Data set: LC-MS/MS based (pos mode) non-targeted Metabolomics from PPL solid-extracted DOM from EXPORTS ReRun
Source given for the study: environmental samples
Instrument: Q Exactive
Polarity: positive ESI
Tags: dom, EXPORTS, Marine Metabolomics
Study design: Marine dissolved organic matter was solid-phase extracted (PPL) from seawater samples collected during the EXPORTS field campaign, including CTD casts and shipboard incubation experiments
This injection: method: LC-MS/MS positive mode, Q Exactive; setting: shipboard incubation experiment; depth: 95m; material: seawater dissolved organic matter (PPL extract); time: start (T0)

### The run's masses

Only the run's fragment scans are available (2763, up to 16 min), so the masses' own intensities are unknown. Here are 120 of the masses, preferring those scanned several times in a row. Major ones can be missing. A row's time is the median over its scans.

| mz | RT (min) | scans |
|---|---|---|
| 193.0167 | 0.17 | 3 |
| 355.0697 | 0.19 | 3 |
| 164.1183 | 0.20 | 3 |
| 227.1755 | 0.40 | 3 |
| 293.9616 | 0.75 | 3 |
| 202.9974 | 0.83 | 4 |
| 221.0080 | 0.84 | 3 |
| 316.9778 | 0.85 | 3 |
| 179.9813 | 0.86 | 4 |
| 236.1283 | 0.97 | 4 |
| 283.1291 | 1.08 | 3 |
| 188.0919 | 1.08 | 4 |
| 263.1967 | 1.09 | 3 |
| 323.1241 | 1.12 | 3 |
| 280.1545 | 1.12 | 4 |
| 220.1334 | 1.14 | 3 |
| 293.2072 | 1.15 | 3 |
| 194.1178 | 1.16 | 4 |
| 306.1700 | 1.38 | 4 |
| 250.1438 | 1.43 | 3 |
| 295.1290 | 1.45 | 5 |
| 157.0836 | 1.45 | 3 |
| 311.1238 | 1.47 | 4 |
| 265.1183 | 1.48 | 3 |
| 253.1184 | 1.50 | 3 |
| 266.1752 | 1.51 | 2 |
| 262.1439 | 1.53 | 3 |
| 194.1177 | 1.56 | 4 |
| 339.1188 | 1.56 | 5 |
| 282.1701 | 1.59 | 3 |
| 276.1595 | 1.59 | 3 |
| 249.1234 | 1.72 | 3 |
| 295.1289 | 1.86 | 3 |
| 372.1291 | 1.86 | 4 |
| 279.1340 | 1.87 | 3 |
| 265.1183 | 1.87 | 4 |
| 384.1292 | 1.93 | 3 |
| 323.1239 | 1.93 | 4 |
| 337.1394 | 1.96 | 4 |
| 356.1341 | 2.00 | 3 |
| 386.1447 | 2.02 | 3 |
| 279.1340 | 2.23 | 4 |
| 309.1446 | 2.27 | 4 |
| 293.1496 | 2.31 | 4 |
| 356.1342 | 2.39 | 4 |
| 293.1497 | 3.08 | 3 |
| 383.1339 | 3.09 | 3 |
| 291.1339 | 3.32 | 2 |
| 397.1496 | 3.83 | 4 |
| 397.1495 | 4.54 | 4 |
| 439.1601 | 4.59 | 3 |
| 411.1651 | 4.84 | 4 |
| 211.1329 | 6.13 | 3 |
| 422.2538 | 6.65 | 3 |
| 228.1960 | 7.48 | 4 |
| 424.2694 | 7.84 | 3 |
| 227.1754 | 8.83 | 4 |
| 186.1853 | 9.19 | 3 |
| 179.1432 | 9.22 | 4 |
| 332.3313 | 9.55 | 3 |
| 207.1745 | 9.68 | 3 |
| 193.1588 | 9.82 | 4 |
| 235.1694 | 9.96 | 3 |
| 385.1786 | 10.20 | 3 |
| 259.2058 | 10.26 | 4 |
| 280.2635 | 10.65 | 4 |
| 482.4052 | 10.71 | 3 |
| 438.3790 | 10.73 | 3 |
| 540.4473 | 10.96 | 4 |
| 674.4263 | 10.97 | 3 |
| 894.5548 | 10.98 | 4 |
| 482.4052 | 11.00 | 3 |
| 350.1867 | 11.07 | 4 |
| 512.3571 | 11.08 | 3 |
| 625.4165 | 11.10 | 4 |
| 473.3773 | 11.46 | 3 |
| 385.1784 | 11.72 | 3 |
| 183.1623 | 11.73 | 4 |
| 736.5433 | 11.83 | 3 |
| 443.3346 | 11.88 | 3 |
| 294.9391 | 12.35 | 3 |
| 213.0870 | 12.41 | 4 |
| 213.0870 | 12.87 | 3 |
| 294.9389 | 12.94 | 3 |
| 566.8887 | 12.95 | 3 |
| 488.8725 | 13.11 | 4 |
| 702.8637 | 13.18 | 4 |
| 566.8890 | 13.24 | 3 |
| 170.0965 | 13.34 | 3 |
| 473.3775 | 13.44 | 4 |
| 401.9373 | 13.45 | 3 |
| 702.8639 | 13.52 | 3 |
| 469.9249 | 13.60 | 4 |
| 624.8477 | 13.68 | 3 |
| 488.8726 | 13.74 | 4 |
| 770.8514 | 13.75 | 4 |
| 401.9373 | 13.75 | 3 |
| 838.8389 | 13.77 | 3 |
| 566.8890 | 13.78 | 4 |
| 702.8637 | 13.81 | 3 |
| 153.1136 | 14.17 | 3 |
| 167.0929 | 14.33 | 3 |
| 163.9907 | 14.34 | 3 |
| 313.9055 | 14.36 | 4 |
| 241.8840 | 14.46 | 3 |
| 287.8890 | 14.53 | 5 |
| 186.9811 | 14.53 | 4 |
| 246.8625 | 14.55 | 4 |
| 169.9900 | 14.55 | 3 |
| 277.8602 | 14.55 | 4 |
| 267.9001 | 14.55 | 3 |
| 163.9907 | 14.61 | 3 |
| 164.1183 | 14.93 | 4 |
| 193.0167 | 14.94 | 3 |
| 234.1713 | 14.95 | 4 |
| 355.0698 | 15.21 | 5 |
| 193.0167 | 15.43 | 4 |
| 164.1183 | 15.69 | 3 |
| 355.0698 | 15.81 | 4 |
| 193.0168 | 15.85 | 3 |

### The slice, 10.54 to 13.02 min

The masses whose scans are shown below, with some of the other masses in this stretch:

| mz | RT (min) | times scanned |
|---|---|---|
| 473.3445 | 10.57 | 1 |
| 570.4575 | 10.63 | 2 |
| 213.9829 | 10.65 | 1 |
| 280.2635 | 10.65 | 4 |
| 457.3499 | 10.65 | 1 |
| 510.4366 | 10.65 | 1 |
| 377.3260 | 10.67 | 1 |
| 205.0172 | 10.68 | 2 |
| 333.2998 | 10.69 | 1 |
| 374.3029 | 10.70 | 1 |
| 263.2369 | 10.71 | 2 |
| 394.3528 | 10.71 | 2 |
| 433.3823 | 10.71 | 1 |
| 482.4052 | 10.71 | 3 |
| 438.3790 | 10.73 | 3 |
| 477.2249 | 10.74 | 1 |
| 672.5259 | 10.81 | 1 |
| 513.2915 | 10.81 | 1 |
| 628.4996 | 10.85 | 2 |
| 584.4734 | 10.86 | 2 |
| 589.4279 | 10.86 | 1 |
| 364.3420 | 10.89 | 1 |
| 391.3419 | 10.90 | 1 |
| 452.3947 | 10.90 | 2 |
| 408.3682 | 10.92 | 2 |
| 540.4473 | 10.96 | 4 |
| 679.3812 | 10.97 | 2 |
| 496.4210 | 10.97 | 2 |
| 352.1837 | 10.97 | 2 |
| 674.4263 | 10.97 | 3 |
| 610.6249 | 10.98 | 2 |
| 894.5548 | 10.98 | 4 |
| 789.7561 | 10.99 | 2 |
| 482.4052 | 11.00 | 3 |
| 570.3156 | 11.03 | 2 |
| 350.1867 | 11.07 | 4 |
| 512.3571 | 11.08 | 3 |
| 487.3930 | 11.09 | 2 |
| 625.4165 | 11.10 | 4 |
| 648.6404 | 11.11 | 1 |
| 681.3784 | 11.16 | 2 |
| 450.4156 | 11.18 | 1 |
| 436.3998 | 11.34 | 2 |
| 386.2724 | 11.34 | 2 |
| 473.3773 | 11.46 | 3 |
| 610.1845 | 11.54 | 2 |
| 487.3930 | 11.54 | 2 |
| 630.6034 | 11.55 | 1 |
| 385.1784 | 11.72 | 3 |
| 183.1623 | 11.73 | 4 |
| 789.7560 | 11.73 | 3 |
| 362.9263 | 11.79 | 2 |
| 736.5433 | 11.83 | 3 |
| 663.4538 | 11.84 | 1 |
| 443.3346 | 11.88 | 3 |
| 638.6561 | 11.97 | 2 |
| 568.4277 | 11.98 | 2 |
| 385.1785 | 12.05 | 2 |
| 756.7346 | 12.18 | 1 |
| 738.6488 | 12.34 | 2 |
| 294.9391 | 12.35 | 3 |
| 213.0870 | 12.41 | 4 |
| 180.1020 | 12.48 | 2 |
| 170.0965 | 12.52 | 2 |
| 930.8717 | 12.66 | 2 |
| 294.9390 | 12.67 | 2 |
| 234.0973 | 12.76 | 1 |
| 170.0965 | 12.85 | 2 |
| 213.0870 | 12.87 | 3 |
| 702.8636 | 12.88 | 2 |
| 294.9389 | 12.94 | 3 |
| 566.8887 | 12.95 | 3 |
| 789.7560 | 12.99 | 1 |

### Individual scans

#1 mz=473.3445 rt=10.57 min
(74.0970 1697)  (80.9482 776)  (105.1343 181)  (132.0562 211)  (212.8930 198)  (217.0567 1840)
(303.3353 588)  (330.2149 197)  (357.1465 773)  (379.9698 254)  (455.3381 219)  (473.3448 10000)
Tentative composition C24H50NaO7+. Another ion of the same compound would help confirm this.

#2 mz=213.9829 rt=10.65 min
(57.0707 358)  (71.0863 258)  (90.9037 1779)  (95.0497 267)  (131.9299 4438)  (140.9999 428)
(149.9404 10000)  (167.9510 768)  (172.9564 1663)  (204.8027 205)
Reads as inorganic or metal-containing ion.

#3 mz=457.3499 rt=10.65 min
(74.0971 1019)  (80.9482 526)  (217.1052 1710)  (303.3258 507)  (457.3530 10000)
C24H50NaO6+; most likely C24H50O6 as [M+Na]+. No structure assigned.

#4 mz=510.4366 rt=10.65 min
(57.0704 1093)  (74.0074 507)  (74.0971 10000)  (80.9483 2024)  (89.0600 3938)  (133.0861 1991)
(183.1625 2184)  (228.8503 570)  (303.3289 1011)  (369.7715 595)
Tentative composition C27H60NO7+.
Peak formulas, by exact mass:
- 57.0704: C4H9+

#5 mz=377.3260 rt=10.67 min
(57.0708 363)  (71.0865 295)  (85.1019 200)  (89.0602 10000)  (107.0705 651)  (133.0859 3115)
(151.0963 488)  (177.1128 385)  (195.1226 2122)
[M+H]+ of C21H44O5; a weak lead is 2-[2-[2-(2-tridecoxyethoxy)ethoxy]ethoxy]ethanol, CCCCCCCCCCCCCOCCOCCOCCOCCO or something close to it. Class: Organooxygen compounds.
Peak formulas, by exact mass:
- 195.1226: C8H19O5+
- 151.0963: C6H15O4+
- 107.0705: C4H11O3+

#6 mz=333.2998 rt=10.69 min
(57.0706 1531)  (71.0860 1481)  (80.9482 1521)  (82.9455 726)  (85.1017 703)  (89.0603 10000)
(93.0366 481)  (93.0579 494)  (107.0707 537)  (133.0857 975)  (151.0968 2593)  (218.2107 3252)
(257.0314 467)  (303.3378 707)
[M+H]+ of C19H40O4; a weak lead is 2-[2-(2-tridecoxyethoxy)ethoxy]ethanol, CCCCCCCCCCCCCOCCOCCOCCO or something close to it. Class: Organooxygen compounds.
Peak formulas, by exact mass:
- 151.0968: C6H15O4+
- 107.0707: C4H11O3+
- 85.1017: C6H13+
- 71.0860: C5H11+
- 57.0706: C4H9+

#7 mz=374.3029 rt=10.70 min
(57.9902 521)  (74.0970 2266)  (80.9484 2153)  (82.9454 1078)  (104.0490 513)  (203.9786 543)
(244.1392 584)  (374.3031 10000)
Composition C22H41NNaO2+; not identified further. Another ion of the same compound would help confirm this.

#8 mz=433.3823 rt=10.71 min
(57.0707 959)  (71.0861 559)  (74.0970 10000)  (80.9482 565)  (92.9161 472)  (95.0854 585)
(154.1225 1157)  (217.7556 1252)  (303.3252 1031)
Low-mass fragments fit 95.0854 C7H11+, 74.0970 C4H12N+, 71.0861 C5H11+.

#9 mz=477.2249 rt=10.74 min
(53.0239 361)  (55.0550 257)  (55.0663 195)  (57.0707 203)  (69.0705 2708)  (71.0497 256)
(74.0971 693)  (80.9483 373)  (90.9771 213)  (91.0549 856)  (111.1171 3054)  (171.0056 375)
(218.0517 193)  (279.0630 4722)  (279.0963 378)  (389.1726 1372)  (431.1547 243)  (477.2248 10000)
[M+Na]+ of C27H34O6; a weak lead is CC(C)C(=O)OCC(C)(C)C(OC(=O)c1ccccc1C(=O)OCc1ccccc1)C(C)C or something close to it. Class: Benzene and substituted derivatives.
Peak formulas, by exact mass:
- 477.2248: C27H34NaO6+ precursor
- 389.1726: C23H26NaO4+ loss of C4H8O2
- 279.0630: C15H12NaO4+
- 111.1171: C8H15+
- 91.0549: C7H7+
- 71.0497: C4H7O+
- 69.0705: C5H9+
- 57.0707: C4H9+
- 55.0550: C4H7+

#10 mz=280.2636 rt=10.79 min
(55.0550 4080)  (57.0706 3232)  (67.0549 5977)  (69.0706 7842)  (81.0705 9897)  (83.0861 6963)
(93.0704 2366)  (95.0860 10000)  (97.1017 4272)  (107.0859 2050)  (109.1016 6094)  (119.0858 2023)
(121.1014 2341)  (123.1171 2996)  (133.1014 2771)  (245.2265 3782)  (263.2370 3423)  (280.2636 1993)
Tentatively the lipid FA 18:2 amide (C18H33NO, [M+H]+).
Peak formulas, by exact mass:
- 280.2636: C18H34NO+ precursor
- 263.2370: C18H31O+ loss of NH3
- 245.2265: C18H29+ loss of H2O + NH3
- 133.1014: C10H13+
- 123.1171: C9H15+
- 121.1014: C9H13+
- 119.0858: C9H11+
- 109.1016: C8H13+
- 107.0859: C8H11+
- 97.1017: C7H13+
- 95.0860: C7H11+
- 93.0704: C7H9+
- 83.0861: C6H11+
- 81.0705: C6H9+
- 69.0706: C5H9+
- 67.0549: C5H7+
- 57.0706: C4H9+
- 55.0550: C4H7+

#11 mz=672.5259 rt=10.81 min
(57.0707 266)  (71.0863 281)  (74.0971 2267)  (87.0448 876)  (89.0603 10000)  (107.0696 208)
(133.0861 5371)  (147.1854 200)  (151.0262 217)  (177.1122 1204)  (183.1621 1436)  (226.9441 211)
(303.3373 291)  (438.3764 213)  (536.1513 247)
Tentative composition C34H74NO11+. Class: Organooxygen compounds.
Peak formulas, by exact mass:
- 177.1122: C8H17O4+
- 133.0861: C6H13O3+
- 89.0603: C4H9O2+
- 87.0448: C4H7O2+

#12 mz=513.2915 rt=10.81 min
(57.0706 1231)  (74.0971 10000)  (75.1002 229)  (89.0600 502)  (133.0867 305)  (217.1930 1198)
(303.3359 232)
Low-mass fragments fit 89.0600 C4H9O2+, 74.0971 C4H12N+.

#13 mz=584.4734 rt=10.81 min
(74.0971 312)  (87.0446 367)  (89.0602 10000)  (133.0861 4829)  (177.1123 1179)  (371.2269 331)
[M+NH4]+ of C30H62O9; a weak lead is CCCCCCCCCCCCCCOCCOCCOCCOCCOCCOCCOCCOCCO or something close to it. Class: Organooxygen compounds.
Peak formulas, by exact mass:
- 177.1123: C8H17O4+
- 133.0861: C6H13O3+
- 89.0602: C4H9O2+

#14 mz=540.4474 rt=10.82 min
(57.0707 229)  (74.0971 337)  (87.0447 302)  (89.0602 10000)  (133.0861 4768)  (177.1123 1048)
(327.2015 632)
[M+NH4]+ of C28H58O8; a weak lead is CCCCCCCCCCCCCCOCCOCCOCCOCCOCCOCCOCCO or something close to it. Class: Organooxygen compounds.
Peak formulas, by exact mass:
- 327.2015: C14H31O8+

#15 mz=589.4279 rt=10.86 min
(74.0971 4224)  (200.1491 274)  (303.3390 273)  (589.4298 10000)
Appears at about the same time as scan 13, and together they fit one molecule, C30H62O9, as [M+NH4]+ there and [M+Na]+ here. The ion is then C30H62NaO9+.

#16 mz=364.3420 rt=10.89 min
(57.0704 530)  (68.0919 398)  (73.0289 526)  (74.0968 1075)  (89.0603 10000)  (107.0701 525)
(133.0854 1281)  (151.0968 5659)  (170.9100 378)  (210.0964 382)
[M+NH4]+ of C20H42O4; a weak lead is 2-[2-(2-tetradecoxyethoxy)ethoxy]ethanol, CCCCCCCCCCCCCCOCCOCCOCCO or something close to it. Class: Organooxygen compounds.
Peak formulas, by exact mass:
- 151.0968: C6H15O4+
- 107.0701: C4H11O3+
- 73.0289: C3H5O2+
- 57.0704: C4H9+

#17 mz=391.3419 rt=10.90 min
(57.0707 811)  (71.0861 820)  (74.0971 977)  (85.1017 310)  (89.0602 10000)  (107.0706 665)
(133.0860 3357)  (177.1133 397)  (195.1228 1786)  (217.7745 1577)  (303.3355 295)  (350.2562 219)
[M+H]+ of C22H46O5; a weak lead is 2-[2-[2-(2-tetradecoxyethoxy)ethoxy]ethoxy]ethanol, CCCCCCCCCCCCCCOCCOCCOCCOCCO or something close to it. Class: Organooxygen compounds.
Peak formulas, by exact mass:
- 195.1228: C8H19O5+
- 107.0706: C4H11O3+
- 71.0861: C5H11+
- 57.0707: C4H9+

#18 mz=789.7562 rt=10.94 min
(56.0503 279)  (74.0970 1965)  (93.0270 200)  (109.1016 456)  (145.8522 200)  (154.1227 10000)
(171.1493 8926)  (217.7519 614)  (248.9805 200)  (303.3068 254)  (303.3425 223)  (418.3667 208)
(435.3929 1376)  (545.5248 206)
Low-mass fragments fit 171.1493 C9H19N2O+, 154.1227 C9H16NO+, 74.0970 C4H12N+.

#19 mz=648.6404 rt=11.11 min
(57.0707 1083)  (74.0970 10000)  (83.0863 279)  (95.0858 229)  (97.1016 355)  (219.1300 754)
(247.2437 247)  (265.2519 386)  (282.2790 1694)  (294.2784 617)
Tentative formulas, best first: C41H82N3O2+, score 0.51. If C41H82N3O2+: assigned product ions: 282.2790 C18H36NO+, 74.0970 C4H12N+, 57.0707 C4H9+.

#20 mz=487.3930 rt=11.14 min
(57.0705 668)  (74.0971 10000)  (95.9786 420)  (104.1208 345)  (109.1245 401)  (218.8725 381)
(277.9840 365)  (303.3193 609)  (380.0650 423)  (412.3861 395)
Tentative formulas, best first: C27H55N2O3S+, score 0.17. Low-mass fragments fit 74.0971 C4H12N+, 57.0705 C4H9+.

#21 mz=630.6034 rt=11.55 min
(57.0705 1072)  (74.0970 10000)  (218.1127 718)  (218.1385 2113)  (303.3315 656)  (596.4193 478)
Tentative formulas, best first: C38H80NO5+, score 0.52. If C38H80NO5+: peaks explained: 218.1385 C10H20NO4+, 57.0705 C4H9+.

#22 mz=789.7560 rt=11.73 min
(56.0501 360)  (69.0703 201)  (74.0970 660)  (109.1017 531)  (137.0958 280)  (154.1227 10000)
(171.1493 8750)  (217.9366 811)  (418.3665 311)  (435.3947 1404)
Low-mass fragments fit 171.1493 C9H19N2O+, 154.1227 C9H16NO+, 109.1017 C8H13+, 74.0970 C4H12N+.

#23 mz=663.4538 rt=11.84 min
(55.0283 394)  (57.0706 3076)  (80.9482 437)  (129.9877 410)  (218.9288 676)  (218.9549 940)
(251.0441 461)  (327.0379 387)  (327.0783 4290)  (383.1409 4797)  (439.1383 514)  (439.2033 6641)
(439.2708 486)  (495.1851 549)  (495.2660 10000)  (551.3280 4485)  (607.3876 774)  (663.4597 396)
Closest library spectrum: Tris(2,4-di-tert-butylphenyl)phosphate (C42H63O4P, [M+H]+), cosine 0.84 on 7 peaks; too weak to name it.

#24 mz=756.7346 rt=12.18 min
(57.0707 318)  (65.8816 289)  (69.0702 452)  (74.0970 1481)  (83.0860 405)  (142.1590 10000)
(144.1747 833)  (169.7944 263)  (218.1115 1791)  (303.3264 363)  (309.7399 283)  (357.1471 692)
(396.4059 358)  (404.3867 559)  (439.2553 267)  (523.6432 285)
Tentative formulas, best first: C49H94N3O2+, score 0.58. If C49H94N3O2+: peaks explained: 144.1747 C9H22N+, 142.1590 C9H20N+, 83.0860 C6H11+, 74.0970 C4H12N+, 69.0702 C5H9+.

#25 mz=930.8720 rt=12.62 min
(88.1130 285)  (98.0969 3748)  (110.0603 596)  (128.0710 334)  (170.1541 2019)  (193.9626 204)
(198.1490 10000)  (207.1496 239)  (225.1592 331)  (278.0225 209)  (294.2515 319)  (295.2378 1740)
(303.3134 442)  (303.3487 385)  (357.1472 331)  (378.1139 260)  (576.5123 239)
Low-mass fragments fit 170.1541 C10H20NO+, 110.0603 C6H8NO+, 98.0969 C6H12N+.

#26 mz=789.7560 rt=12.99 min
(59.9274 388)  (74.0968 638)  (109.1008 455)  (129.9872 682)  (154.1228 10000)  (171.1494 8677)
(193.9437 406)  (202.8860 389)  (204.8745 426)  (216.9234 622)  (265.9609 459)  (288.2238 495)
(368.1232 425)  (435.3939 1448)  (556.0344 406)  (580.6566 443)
Low-mass fragments fit 171.1494 C9H19N2O+, 154.1228 C9H16NO+, 74.0968 C4H12N+.

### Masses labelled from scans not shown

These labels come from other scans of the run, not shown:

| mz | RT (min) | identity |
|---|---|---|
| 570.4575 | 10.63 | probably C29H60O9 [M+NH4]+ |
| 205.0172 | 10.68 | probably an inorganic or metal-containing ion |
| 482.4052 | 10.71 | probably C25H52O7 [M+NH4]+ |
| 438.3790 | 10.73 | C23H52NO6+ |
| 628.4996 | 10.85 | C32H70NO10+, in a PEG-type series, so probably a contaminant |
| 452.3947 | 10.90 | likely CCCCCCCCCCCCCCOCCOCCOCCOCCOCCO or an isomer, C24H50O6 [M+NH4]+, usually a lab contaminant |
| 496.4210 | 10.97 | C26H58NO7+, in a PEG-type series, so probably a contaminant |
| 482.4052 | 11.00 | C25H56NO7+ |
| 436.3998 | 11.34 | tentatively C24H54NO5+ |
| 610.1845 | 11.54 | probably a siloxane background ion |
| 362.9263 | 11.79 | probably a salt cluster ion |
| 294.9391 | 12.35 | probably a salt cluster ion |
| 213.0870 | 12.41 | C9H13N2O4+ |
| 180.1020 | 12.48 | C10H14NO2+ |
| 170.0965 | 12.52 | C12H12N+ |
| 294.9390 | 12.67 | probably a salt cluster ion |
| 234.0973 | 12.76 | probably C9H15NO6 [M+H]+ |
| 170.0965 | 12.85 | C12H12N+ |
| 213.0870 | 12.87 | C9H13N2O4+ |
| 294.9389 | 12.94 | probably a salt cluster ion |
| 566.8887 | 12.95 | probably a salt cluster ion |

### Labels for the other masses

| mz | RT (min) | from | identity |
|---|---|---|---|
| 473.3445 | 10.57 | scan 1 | tentatively C24H50NaO7+ |
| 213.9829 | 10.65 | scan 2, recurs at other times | probably an inorganic or metal-containing ion (perhaps background, or a peak's tail) |
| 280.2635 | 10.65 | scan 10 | tentatively FA 18:2 amide, C18H33NO [M+H]+ |
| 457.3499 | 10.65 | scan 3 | probably C24H50O6 [M+Na]+ |
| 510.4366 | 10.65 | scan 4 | tentatively C27H60NO7+ |
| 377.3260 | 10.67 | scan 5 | tentatively 2-[2-[2-(2-tridecoxyethoxy)ethoxy]ethoxy]ethanol or an isomer, C21H44O5 [M+H]+, usually a lab contaminant |
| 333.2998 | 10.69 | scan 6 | tentatively 2-[2-(2-tridecoxyethoxy)ethoxy]ethanol or an isomer, C19H40O4 [M+H]+, usually a lab contaminant |
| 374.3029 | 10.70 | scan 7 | probably C22H41NNaO2+ |
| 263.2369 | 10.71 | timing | probably [M+H-NH3]+ of the molecule that gives 280.2635 (tentatively FA 18:2 amide) |
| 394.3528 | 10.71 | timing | probably [M+NH4]+ of the molecule that gives 377.3260 (C21H44O5), usually a lab contaminant |
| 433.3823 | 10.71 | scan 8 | unknown |
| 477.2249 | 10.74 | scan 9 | tentatively CC(C)C(=O)OCC(C)(C)C(OC(=O)c1ccccc1C(=O)OCc1ccccc1)C(C)C or an isomer, C27H34O6 [M+Na]+, usually a lab contaminant |
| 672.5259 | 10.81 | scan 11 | tentatively C34H74NO11+, in a PEG-type series, so probably a contaminant |
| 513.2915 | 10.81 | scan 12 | unknown |
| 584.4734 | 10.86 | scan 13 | tentatively CCCCCCCCCCCCCCOCCOCCOCCOCCOCCOCCOCCOCCO or an isomer, C30H62O9 [M+NH4]+, usually a lab contaminant |
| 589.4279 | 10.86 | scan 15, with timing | probably [M+Na]+ of the molecule that gives 584.4734 (tentatively CCCCCCCCCCCCCCOCCOCCOCCOCCOCCOCCOCCOCCO or an isomer), usually a lab contaminant |
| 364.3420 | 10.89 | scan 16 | tentatively 2-[2-(2-tetradecoxyethoxy)ethoxy]ethanol or an isomer, C20H42O4 [M+NH4]+, usually a lab contaminant |
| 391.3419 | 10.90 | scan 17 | tentatively 2-[2-[2-(2-tetradecoxyethoxy)ethoxy]ethoxy]ethanol or an isomer, C22H46O5 [M+H]+, usually a lab contaminant |
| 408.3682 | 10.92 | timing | probably [M+NH4]+ of the molecule that gives 391.3419 (C22H46O5), usually a lab contaminant |
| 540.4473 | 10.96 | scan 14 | tentatively CCCCCCCCCCCCCCOCCOCCOCCOCCOCCOCCOCCO or an isomer, C28H58O8 [M+NH4]+, usually a lab contaminant |
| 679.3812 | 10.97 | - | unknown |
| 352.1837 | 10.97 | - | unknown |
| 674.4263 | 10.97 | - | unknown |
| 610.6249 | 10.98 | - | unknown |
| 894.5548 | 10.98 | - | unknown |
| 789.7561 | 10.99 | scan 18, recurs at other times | unknown (perhaps background, or a peak's tail) |
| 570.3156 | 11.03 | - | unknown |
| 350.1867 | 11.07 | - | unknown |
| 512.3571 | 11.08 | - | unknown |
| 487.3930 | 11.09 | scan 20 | unknown |
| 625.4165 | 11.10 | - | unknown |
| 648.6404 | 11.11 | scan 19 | unknown |
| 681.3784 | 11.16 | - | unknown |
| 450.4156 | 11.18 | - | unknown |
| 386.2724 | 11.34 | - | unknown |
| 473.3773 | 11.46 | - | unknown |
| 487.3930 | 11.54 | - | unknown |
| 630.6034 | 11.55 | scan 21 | unknown |
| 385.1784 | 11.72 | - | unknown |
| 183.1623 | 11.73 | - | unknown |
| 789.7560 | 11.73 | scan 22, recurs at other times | unknown (perhaps background, or a peak's tail) |
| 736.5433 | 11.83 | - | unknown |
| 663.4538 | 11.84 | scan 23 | unknown |
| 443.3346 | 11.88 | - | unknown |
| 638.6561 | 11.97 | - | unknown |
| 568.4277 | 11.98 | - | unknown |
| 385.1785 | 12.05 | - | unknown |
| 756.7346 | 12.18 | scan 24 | unknown |
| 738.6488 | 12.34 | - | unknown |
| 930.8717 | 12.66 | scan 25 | unknown |
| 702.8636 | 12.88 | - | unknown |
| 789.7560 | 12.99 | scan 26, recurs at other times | unknown (perhaps background, or a peak's tail) |

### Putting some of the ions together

- At 10.65 min, 2 masses probably come from one molecule, tentatively FA 18:2 amide (C18H33NO): 280.2635 [M+H]+ and 263.2369 [M+H-NH3]+.
- At 10.67 min, 2 masses probably come from one molecule, tentatively 2-[2-[2-(2-tridecoxyethoxy)ethoxy]ethoxy]ethanol or an isomer (C21H44O5), usually a lab contaminant: 377.3260 [M+H]+ and 394.3528 [M+NH4]+.
- At 10.86 min, 2 masses probably come from one molecule, tentatively CCCCCCCCCCCCCCOCCOCCOCCOCCOCCOCCOCCOCCO or an isomer (C30H62O9), usually a lab contaminant: 584.4734 [M+NH4]+ and 589.4279 [M+Na]+.
- At 10.90 min, 2 masses probably come from one molecule, tentatively 2-[2-[2-(2-tetradecoxyethoxy)ethoxy]ethoxy]ethanol or an isomer (C22H46O5), usually a lab contaminant: 391.3419 [M+H]+ and 408.3682 [M+NH4]+.